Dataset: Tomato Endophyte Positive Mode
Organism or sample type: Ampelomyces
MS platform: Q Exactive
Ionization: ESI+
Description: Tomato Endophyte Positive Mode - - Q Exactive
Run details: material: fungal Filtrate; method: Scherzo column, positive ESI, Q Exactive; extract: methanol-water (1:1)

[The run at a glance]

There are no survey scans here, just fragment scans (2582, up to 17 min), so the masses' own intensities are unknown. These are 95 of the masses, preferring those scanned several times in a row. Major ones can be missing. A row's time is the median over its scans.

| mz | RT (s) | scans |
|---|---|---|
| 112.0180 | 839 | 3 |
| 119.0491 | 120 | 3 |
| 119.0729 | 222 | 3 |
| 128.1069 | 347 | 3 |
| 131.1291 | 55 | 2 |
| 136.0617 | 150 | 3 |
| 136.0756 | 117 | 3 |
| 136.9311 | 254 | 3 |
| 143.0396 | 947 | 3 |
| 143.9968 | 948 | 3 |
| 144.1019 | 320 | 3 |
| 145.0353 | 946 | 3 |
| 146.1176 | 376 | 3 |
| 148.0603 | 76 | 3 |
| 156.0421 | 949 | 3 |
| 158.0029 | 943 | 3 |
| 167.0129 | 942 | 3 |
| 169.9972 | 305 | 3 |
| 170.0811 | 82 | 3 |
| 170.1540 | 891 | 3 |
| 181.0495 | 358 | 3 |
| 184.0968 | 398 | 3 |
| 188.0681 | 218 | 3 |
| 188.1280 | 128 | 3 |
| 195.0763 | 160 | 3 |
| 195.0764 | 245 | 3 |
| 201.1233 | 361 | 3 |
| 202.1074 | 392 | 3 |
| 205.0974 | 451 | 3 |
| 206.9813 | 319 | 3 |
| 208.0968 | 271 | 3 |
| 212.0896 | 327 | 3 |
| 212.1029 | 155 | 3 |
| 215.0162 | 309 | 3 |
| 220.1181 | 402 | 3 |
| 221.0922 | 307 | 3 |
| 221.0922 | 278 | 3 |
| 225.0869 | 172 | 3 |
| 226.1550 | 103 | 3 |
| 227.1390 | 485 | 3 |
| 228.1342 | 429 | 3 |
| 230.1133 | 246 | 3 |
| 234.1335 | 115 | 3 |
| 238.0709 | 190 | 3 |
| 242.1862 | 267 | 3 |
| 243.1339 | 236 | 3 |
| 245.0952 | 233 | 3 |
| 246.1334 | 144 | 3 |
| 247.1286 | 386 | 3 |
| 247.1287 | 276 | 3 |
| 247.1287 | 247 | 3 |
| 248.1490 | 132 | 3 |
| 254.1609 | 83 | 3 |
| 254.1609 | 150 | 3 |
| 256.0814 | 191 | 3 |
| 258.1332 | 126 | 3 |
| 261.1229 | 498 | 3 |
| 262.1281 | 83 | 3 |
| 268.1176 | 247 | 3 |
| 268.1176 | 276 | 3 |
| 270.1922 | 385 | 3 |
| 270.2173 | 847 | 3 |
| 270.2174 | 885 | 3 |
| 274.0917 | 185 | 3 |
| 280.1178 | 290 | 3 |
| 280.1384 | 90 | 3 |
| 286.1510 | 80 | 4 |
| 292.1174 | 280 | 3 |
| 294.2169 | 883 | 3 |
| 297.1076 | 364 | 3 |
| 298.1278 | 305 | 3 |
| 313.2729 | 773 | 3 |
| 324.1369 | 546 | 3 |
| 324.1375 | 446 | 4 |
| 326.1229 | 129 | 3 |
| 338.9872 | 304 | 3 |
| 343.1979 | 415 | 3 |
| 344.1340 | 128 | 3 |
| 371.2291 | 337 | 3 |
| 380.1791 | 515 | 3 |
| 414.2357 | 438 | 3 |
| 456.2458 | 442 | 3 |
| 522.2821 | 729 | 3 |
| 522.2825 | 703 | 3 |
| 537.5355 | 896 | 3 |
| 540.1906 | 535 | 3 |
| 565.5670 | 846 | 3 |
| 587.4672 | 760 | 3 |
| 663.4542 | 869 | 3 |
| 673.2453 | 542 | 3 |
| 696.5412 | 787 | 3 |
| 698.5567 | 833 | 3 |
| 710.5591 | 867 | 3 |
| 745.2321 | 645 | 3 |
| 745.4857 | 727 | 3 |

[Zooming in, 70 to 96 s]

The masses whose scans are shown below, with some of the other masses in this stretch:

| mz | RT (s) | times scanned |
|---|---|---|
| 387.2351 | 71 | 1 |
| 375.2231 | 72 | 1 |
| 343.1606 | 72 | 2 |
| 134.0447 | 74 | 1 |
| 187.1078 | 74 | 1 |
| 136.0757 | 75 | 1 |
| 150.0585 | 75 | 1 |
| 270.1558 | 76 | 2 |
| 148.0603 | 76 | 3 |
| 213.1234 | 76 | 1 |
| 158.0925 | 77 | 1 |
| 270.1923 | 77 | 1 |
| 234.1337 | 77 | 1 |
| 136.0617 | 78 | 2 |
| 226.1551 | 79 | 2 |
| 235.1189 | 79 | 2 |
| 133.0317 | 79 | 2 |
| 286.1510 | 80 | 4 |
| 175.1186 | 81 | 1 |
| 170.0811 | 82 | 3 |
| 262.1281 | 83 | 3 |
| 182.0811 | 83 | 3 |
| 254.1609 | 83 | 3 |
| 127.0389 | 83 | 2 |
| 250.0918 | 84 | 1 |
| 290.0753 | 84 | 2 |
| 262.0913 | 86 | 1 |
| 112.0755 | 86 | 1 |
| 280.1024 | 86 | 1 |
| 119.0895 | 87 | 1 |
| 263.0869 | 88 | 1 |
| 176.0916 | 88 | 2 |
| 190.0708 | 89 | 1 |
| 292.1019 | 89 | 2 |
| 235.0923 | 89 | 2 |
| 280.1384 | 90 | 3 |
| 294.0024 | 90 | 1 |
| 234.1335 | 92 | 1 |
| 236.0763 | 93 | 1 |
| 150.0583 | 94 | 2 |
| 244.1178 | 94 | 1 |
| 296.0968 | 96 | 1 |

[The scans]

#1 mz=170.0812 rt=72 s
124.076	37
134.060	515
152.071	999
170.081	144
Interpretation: Best structure, with high confidence: pyridoxine, Cc1ncc(CO)c(CO)c1O (C8H11NO3, [M+H]+).
Ranked candidates for C8H11NO3 [M+H]+: pyridoxine, Cc1ncc(CO)c(CO)c1O 0.91; other 0.09
Assigned peaks: 134.060 C8H8NO+ (2 H2O lost); 152.071 C8H10NO2+ (H2O lost); 170.081 C8H12NO3+ (precursor)

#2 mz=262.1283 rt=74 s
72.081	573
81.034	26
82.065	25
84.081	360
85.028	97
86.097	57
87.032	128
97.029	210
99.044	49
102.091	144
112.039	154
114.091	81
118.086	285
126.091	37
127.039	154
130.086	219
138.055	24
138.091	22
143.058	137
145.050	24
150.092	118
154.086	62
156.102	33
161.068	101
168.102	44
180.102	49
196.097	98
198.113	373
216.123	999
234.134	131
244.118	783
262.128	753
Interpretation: Composition C11H20NO6+; not identified further.
Assigned peaks: 72.081 C4H10N+; 84.081 C5H10N+; 85.028 C4H5O2+; 86.097 C5H12N+; 97.029 C5H5O2+; 99.044 C5H7O2+; 102.091 C5H12NO+; 112.039 C5H6NO2+; 114.091 C6H12NO+; 118.086 C5H12NO2+; 127.039 C6H7O3+; 130.086 C6H12NO2+; 150.092 C9H12NO+; 154.086 C8H12NO2+; 168.102 C9H14NO2+ (C2H6O4 lost); 180.102 C10H14NO2+; 196.097 C10H14NO3+; 198.113 C10H16NO3+ (CH2O2 + H2O lost); 216.123 C10H18NO4+ (CH2O2 lost); 234.134 C10H20NO5+ (CO lost); 244.118 C11H18NO5+ (H2O lost); 262.128 C11H20NO6+ (precursor)

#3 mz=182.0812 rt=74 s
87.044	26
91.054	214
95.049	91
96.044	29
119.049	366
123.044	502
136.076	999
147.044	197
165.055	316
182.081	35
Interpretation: Composition C9H12NO3+; not identified further. Possibly formed in the source.
Assigned peaks: 91.054 C7H7+ (C2H5NO3 lost); 95.049 C6H7O+ (C3H5NO2 lost); 119.049 C8H7O+ (CH5NO2 lost); 123.044 C7H7O2+ (C2H5NO lost); 136.076 C8H10NO+ (CH2O2 lost); 147.044 C9H7O2+ (H2O + NH3 lost); 165.055 C9H9O3+ (NH3 lost); 182.081 C9H12NO3+ (precursor)

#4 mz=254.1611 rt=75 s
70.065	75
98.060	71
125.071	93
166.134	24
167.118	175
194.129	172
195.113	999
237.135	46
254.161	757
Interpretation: Composition C11H20N5O2+; not identified further. Class: Carboxylic acids and derivatives.
Assigned peaks: 70.065 C4H8N+; 98.060 C5H8NO+; 125.071 C6H9N2O+; 167.118 C9H15N2O+ (C2H5N3O lost); 194.129 C10H16N3O+ (CH4N2O lost); 195.113 C10H15N2O2+ (CH5N3 lost); 237.135 C11H17N4O2+ (NH3 lost); 254.161 C11H20N5O2+ (precursor)

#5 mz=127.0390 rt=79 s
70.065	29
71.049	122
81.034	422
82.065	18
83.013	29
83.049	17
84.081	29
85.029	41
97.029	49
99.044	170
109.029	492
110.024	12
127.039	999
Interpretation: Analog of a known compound (Cc1cc(O)c(C)o1); mass difference +13.9793, +O -H2. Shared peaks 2, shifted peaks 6. That gives C6H6O3 ([M+H]+). Likely change: CH2 oxidized to a carbonyl. Treat the relationship as a lead only.
Assigned peaks: 71.049 C4H7O+ (C2O2 lost); 81.034 C5H5O+ (CH2O2 lost); 83.013 C4H3O2+ (C2H4O lost); 85.029 C4H5O2+ (C2H2O lost); 99.044 C5H7O2+ (CO lost); 109.029 C6H5O2+ (H2O lost); 127.039 C6H7O3+ (precursor)

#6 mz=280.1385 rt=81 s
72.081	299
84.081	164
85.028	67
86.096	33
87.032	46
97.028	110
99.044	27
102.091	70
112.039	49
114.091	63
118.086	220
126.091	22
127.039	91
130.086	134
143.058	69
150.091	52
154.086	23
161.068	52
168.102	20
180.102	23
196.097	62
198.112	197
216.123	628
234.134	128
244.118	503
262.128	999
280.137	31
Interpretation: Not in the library, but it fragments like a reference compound (CC(C)(C)C(N)C(=O)OCC(=O)C(O)C(O)C(O)CO) offset by -14.0157 = -CH2. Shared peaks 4, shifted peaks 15. Likely C11H21NO7, observed as [M+H]+. Most simply one CH2 fewer (demethylated form or lower homolog), position undetermined. Treat the relationship as a lead only.
Assigned peaks: 72.081 C4H10N+; 84.081 C5H10N+; 85.028 C4H5O2+; 86.096 C5H12N+; 97.028 C5H5O2+; 102.091 C5H12NO+; 114.091 C6H12NO+; 118.086 C5H12NO2+; 130.086 C6H12NO2+; 150.091 C9H12NO+; 154.086 C8H12NO2+; 168.102 C9H14NO2+; 196.097 C10H14NO3+; 198.112 C10H16NO3+; 216.123 C10H18NO4+ (CH2O2 + H2O lost); 234.134 C10H20NO5+ (CH2O2 lost); 244.118 C11H18NO5+ (2 H2O lost); 262.128 C11H20NO6+ (H2O lost); 280.137 C11H22NO7+ (precursor)

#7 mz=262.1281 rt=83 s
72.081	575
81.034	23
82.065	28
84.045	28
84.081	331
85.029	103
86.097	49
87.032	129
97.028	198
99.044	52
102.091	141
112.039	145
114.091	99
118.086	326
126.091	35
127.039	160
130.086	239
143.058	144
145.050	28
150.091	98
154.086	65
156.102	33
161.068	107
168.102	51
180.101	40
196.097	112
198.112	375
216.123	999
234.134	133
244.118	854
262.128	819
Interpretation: Composition C11H20NO6+; not identified further.
Assigned peaks: 72.081 C4H10N+; 84.081 C5H10N+; 85.029 C4H5O2+; 86.097 C5H12N+; 97.028 C5H5O2+; 99.044 C5H7O2+; 102.091 C5H12NO+; 112.039 C5H6NO2+; 114.091 C6H12NO+; 118.086 C5H12NO2+; 127.039 C6H7O3+; 130.086 C6H12NO2+; 150.091 C9H12NO+; 154.086 C8H12NO2+; 168.102 C9H14NO2+ (C2H6O4 lost); 196.097 C10H14NO3+; 198.112 C10H16NO3+ (CH2O2 + H2O lost); 216.123 C10H18NO4+ (CH2O2 lost); 234.134 C10H20NO5+ (CO lost); 244.118 C11H18NO5+ (H2O lost); 262.128 C11H20NO6+ (precursor)

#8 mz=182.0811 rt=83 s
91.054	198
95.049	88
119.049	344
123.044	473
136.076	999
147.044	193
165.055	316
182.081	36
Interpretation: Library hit: Tyrosine; C9H11NO3; [M+H]+; NC(Cc1ccc(O)cc1)C(=O)O.
Assigned peaks: 91.054 C7H7+ (C2H5NO3 lost); 95.049 C6H7O+ (C3H5NO2 lost); 119.049 C8H7O+ (CH5NO2 lost); 123.044 C7H7O2+ (C2H5NO lost); 136.076 C8H10NO+ (CH2O2 lost); 147.044 C9H7O2+ (H2O + NH3 lost); 165.055 C9H9O3+ (NH3 lost); 182.081 C9H12NO3+ (precursor)

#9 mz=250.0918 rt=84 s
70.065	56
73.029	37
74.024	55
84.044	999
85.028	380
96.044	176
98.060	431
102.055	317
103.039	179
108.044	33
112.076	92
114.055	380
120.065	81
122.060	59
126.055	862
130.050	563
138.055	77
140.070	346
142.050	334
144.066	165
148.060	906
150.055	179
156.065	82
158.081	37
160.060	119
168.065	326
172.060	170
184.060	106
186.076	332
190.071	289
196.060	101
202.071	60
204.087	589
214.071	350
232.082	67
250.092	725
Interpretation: C9H16NO7+; most likely C9H15NO7 as [M+H]+. No structure assigned.
Ranked candidates for C9H15NO7 [M+H]+: O=C(O)CCC(NCCC(O)C(=O)O)C(=O)O (in silico) 0.15; CC(N=CC1(O)OCC(O)C(O)C1O)C(=O)O 0.03; O=C(O)CCC(NCC(O)CC(=O)O)C(=O)O (in silico) 0.03; other 0.79
Assigned peaks: 70.065 C4H8N+; 74.024 C2H4NO2+; 84.044 C4H6NO+; 85.028 C4H5O2+; 96.044 C5H6NO+; 98.060 C5H8NO+; 102.055 C4H8NO2+; 103.039 C4H7O3+; 112.076 C6H10NO+; 114.055 C5H8NO2+; 120.065 C4H10NO3+; 122.060 C7H8NO+; 126.055 C6H8NO2+; 130.050 C5H8NO3+; 138.055 C7H8NO2+; 140.070 C7H10NO2+; 142.050 C6H8NO3+; 144.066 C6H10NO3+; 148.060 C5H10NO4+; 150.055 C8H8NO2+; 156.065 C7H10NO3+ (C2H6O4 lost); 160.060 C6H10NO4+ (C3H6O3 lost); 168.065 C8H10NO3+; 172.060 C7H10NO4+ (C2H6O3 lost); 184.060 C8H10NO4+; 186.076 C8H12NO4+ (CH2O2 + H2O lost); 190.071 C7H12NO5+ (C2H4O2 lost); 196.060 C9H10NO4+ (3 H2O lost); 202.071 C8H12NO5+ (CH4O2 lost); 204.087 C8H14NO5+ (CH2O2 lost); 214.071 C9H12NO5+ (2 H2O lost); 232.082 C9H14NO6+ (H2O lost); 250.092 C9H16NO7+ (precursor)

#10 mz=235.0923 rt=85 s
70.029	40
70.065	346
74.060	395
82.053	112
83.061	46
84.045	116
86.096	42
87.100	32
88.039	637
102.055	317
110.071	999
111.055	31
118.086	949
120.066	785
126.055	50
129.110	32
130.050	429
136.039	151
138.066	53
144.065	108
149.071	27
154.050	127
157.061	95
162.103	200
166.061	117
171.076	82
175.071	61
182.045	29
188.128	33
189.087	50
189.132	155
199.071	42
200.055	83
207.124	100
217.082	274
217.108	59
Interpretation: Composition C8H15N2O6+; not identified further. This scan alone may not settle the call.
Assigned peaks: 70.029 C3H4NO+; 70.065 C4H8N+; 74.060 C3H8NO+; 83.061 C4H7N2+; 84.045 C4H6NO+; 86.096 C5H12N+; 88.039 C3H6NO2+; 102.055 C4H8NO2+; 118.086 C5H12NO2+; 120.066 C4H10NO3+; 126.055 C6H8NO2+; 130.050 C5H8NO3+; 136.039 C7H6NO2+; 144.065 C6H10NO3+ (C2H5NO3 lost); 154.050 C7H8NO3+; 157.061 C6H9N2O3+ (C2H6O3 lost); 171.076 C7H11N2O3+ (CH2O2 + H2O lost); 175.071 C6H11N2O4+ (C2H4O2 lost); 189.087 C7H13N2O4+ (CH2O2 lost); 199.071 C8H11N2O4+ (2 H2O lost); 200.055 C8H10NO5+ (H2O + NH3 lost); 217.082 C8H13N2O5+ (H2O lost)

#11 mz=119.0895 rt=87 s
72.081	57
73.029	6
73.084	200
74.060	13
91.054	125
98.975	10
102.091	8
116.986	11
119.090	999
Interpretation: Composition C5H12NO2+; not identified further. What was isolated is the M+1 isotope of that ion.

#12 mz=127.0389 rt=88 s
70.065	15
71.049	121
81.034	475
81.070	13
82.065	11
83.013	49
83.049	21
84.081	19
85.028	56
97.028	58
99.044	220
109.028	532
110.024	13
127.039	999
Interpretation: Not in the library, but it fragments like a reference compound (Cc1cc(O)c(C)o1) offset by +13.9793 = +O -H2. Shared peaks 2, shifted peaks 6. Formula C6H6O3, [M+H]+. Most simply CH2 oxidized to a carbonyl, position undetermined. The link is tentative.
Assigned peaks: 71.049 C4H7O+ (C2O2 lost); 81.034 C5H5O+ (CH2O2 lost); 83.013 C4H3O2+ (C2H4O lost); 85.028 C4H5O2+ (C2H2O lost); 99.044 C5H7O2+ (CO lost); 109.028 C6H5O2+ (H2O lost); 127.039 C6H7O3+ (precursor)

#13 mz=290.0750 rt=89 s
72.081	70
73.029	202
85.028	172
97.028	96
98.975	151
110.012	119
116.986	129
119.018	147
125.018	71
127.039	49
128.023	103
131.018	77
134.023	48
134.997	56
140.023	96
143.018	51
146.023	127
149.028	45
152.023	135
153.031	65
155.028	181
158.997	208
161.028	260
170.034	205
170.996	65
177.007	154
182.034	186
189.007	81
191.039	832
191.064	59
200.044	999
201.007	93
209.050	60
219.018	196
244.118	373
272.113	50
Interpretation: Precursor loses C6H10O5 to 128.023, C6H12O6 to 110.012. Low-mass fragments fit 97.028 C5H5O2+, 85.028 C4H5O2+, 73.029 C3H5O2+, 72.081 C4H10N+.

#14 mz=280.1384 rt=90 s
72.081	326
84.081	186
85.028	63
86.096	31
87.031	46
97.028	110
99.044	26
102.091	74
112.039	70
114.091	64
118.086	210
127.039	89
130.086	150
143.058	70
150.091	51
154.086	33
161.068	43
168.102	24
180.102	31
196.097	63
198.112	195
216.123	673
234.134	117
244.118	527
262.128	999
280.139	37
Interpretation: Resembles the [M+H]+ spectrum of a known compound (CC(C)(C)C(N)C(=O)OCC(=O)C(O)C(O)C(O)CO, m/z 294.1547); the precursor differs by -CH2. 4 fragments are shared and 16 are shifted. Ion C11H22NO7+, neutral C11H21NO7. Most simply one CH2 fewer (demethylated form or lower homolog), position undetermined. The link is tentative.
Assigned peaks: 72.081 C4H10N+; 84.081 C5H10N+; 85.028 C4H5O2+; 86.096 C5H12N+; 97.028 C5H5O2+; 102.091 C5H12NO+; 114.091 C6H12NO+; 118.086 C5H12NO2+; 130.086 C6H12NO2+; 150.091 C9H12NO+; 154.086 C8H12NO2+; 168.102 C9H14NO2+; 196.097 C10H14NO3+; 198.112 C10H16NO3+; 216.123 C10H18NO4+ (CH2O2 + H2O lost); 234.134 C10H20NO5+ (CH2O2 lost); 244.118 C11H18NO5+ (2 H2O lost); 262.128 C11H20NO6+ (H2O lost); 280.139 C11H22NO7+ (precursor)

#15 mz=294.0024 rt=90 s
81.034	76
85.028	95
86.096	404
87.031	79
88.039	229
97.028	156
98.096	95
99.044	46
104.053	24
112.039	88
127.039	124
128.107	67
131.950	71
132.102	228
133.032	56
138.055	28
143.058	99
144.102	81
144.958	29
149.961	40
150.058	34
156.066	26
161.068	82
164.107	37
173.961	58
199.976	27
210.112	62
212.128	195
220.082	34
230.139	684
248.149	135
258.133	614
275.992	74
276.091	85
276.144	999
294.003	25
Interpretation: Low-mass fragments fit 127.039 C6H7O3+, 112.039 C5H6NO2+, 97.028 C5H5O2+, 88.039 C3H6NO2+, 86.096 C5H12N+, 85.028 C4H5O2+, 81.034 C5H5O+.

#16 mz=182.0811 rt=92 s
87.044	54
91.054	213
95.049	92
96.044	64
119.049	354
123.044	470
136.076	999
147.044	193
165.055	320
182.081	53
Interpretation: Composition C9H12NO3+; not identified further.
Assigned peaks: 87.044 C4H7O2+ (C5H5NO lost); 91.054 C7H7+ (C2H5NO3 lost); 95.049 C6H7O+ (C3H5NO2 lost); 96.044 C5H6NO+ (C4H6O2 lost); 119.049 C8H7O+ (CH5NO2 lost); 123.044 C7H7O2+ (C2H5NO lost); 136.076 C8H10NO+ (CH2O2 lost); 147.044 C9H7O2+ (H2O + NH3 lost); 165.055 C9H9O3+ (NH3 lost); 182.081 C9H12NO3+ (precursor)

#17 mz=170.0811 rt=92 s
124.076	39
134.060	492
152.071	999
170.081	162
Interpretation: Best structure, with high confidence: pyridoxine, Cc1ncc(CO)c(CO)c1O (C8H11NO3, [M+H]+).
Ranked candidates for C8H11NO3 [M+H]+: pyridoxine, Cc1ncc(CO)c(CO)c1O 0.91; other 0.09
Assigned peaks: 134.060 C8H8NO+ (2 H2O lost); 152.071 C8H10NO2+ (H2O lost); 170.081 C8H12NO3+ (precursor)

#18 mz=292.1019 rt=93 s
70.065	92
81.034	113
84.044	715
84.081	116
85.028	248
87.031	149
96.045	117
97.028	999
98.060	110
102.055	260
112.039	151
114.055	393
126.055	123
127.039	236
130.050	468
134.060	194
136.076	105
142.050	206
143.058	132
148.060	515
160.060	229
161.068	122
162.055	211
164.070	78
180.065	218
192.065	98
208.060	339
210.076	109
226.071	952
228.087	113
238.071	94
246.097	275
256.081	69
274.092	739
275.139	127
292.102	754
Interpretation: Composition C11H18NO8+; not identified further. Class: Carboxylic acids and derivatives.
Assigned peaks: 70.065 C4H8N+; 81.034 C5H5O+; 84.044 C4H6NO+; 84.081 C5H10N+; 85.028 C4H5O2+; 96.045 C5H6NO+; 97.028 C5H5O2+; 98.060 C5H8NO+; 102.055 C4H8NO2+; 112.039 C5H6NO2+; 114.055 C5H8NO2+; 126.055 C6H8NO2+; 127.039 C6H7O3+; 130.050 C5H8NO3+; 134.060 C8H8NO+; 136.076 C8H10NO+; 142.050 C6H8NO3+; 148.060 C5H10NO4+; 160.060 C6H10NO4+; 162.055 C9H8NO2+; 164.070 C9H10NO2+; 180.065 C9H10NO3+; 192.065 C10H10NO3+; 208.060 C10H10NO4+; 210.076 C10H12NO4+; 226.071 C10H12NO5+; 228.087 C10H14NO5+ (CH2O2 + H2O lost); 238.071 C11H12NO5+ (3 H2O lost); 246.097 C10H16NO6+ (CH2O2 lost); 256.081 C11H14NO6+ (2 H2O lost); 274.092 C11H16NO7+ (H2O lost); 292.102 C11H18NO8+ (precursor)

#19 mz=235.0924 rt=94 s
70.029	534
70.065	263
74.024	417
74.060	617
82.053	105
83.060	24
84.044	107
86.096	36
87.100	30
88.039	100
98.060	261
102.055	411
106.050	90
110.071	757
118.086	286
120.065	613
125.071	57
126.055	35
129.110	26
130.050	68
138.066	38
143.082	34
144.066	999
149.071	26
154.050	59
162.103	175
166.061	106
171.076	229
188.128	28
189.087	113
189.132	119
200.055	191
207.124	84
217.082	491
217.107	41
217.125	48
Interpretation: C8H15N2O6+; most likely C8H14N2O6 as [M+H]+. No structure assigned.
Ranked candidates for C8H14N2O6 [M+H]+: beta-aspartyl-threonine, CC(O)C(NC(=O)CC(N)C(=O)O)C(=O)O 0.35; aspartylthreonine, CC(O)C(NC(=O)C(N)CC(=O)O)C(=O)O 0.06; other 0.59
Assigned peaks: 70.029 C3H4NO+; 70.065 C4H8N+; 74.024 C2H4NO2+; 74.060 C3H8NO+; 84.044 C4H6NO+; 88.039 C3H6NO2+; 98.060 C5H8NO+; 102.055 C4H8NO2+; 106.050 C3H8NO3+; 118.086 C5H12NO2+; 120.065 C4H10NO3+; 125.071 C6H9N2O+; 130.050 C5H8NO3+; 144.066 C6H10NO3+ (C2H5NO3 lost); 154.050 C7H8NO3+; 171.076 C7H11N2O3+ (CH2O2 + H2O lost); 189.087 C7H13N2O4+ (CH2O2 lost); 200.055 C8H10NO5+ (H2O + NH3 lost); 217.082 C8H13N2O5+ (H2O lost)

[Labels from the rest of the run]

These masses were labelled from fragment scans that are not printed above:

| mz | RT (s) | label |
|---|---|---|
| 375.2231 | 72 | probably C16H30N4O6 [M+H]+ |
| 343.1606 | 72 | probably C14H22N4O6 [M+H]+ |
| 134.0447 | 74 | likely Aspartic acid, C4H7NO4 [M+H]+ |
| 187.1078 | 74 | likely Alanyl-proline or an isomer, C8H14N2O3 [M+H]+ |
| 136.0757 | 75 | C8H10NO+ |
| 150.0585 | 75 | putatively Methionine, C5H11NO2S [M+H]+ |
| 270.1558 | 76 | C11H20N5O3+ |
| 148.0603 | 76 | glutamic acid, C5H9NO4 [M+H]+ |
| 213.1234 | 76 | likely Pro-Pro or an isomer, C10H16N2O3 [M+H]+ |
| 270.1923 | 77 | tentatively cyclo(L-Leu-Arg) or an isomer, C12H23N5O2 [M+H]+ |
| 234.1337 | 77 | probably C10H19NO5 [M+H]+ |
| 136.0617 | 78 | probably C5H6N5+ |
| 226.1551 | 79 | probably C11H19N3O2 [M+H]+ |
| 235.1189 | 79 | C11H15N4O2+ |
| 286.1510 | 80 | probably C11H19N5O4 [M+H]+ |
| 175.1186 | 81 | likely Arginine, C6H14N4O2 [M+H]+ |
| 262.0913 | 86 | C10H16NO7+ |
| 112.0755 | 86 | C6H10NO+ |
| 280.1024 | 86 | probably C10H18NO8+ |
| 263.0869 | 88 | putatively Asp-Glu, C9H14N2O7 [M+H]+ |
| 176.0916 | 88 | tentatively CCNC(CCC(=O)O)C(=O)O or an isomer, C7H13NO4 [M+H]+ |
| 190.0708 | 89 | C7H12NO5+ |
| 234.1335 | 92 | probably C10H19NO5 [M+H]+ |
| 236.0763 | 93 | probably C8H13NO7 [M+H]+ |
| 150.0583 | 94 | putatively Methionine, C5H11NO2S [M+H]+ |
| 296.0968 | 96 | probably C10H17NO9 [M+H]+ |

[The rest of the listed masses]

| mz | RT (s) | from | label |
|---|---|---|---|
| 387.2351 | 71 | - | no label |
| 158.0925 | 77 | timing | probably [M+H-NH3]+ of the molecule that gives 175.1186 (likely Arginine) |
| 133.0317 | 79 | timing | probably [M+H-NH3]+ of the molecule that gives 150.0585 (putatively Methionine) |
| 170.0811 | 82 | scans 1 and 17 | pyridoxine, C8H11NO3 [M+H]+ |
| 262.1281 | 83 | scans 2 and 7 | C11H20NO6+ |
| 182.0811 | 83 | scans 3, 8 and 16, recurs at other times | putatively Tyrosine, C9H11NO3 [M+H]+ (perhaps background, or a peak's tail) |
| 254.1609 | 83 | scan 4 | C11H20N5O2+ |
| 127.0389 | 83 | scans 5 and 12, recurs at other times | probably C6H6O3 [M+H]+ (perhaps background, or a peak's tail) |
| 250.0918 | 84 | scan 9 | probably C9H15NO7 [M+H]+ |
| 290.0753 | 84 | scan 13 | no label |
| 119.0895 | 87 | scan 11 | perhaps an isotope peak of C5H12NO2+ |
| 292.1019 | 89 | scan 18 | C11H18NO8+ |
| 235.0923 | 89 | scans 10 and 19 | probably C8H14N2O6 [M+H]+ |
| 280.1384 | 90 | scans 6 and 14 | probably C11H21NO7 [M+H]+ |
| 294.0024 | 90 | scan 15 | no label |
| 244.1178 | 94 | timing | probably [M+H-2H2O]+ of the molecule that gives 280.1384 (C11H21NO7) |

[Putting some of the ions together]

- At 75 s, 2 masses probably come from one molecule, putatively Methionine (C5H11NO2S): 150.0585 [M+H]+ and 133.0317 [M+H-NH3]+.
- At 81 s, 2 masses probably come from one molecule, likely Arginine (C6H14N4O2): 175.1186 [M+H]+ and 158.0925 [M+H-NH3]+.
- At 90 s, 2 masses probably come from one molecule, C11H21NO7: 280.1384 [M+H]+ and 244.1178 [M+H-2H2O]+.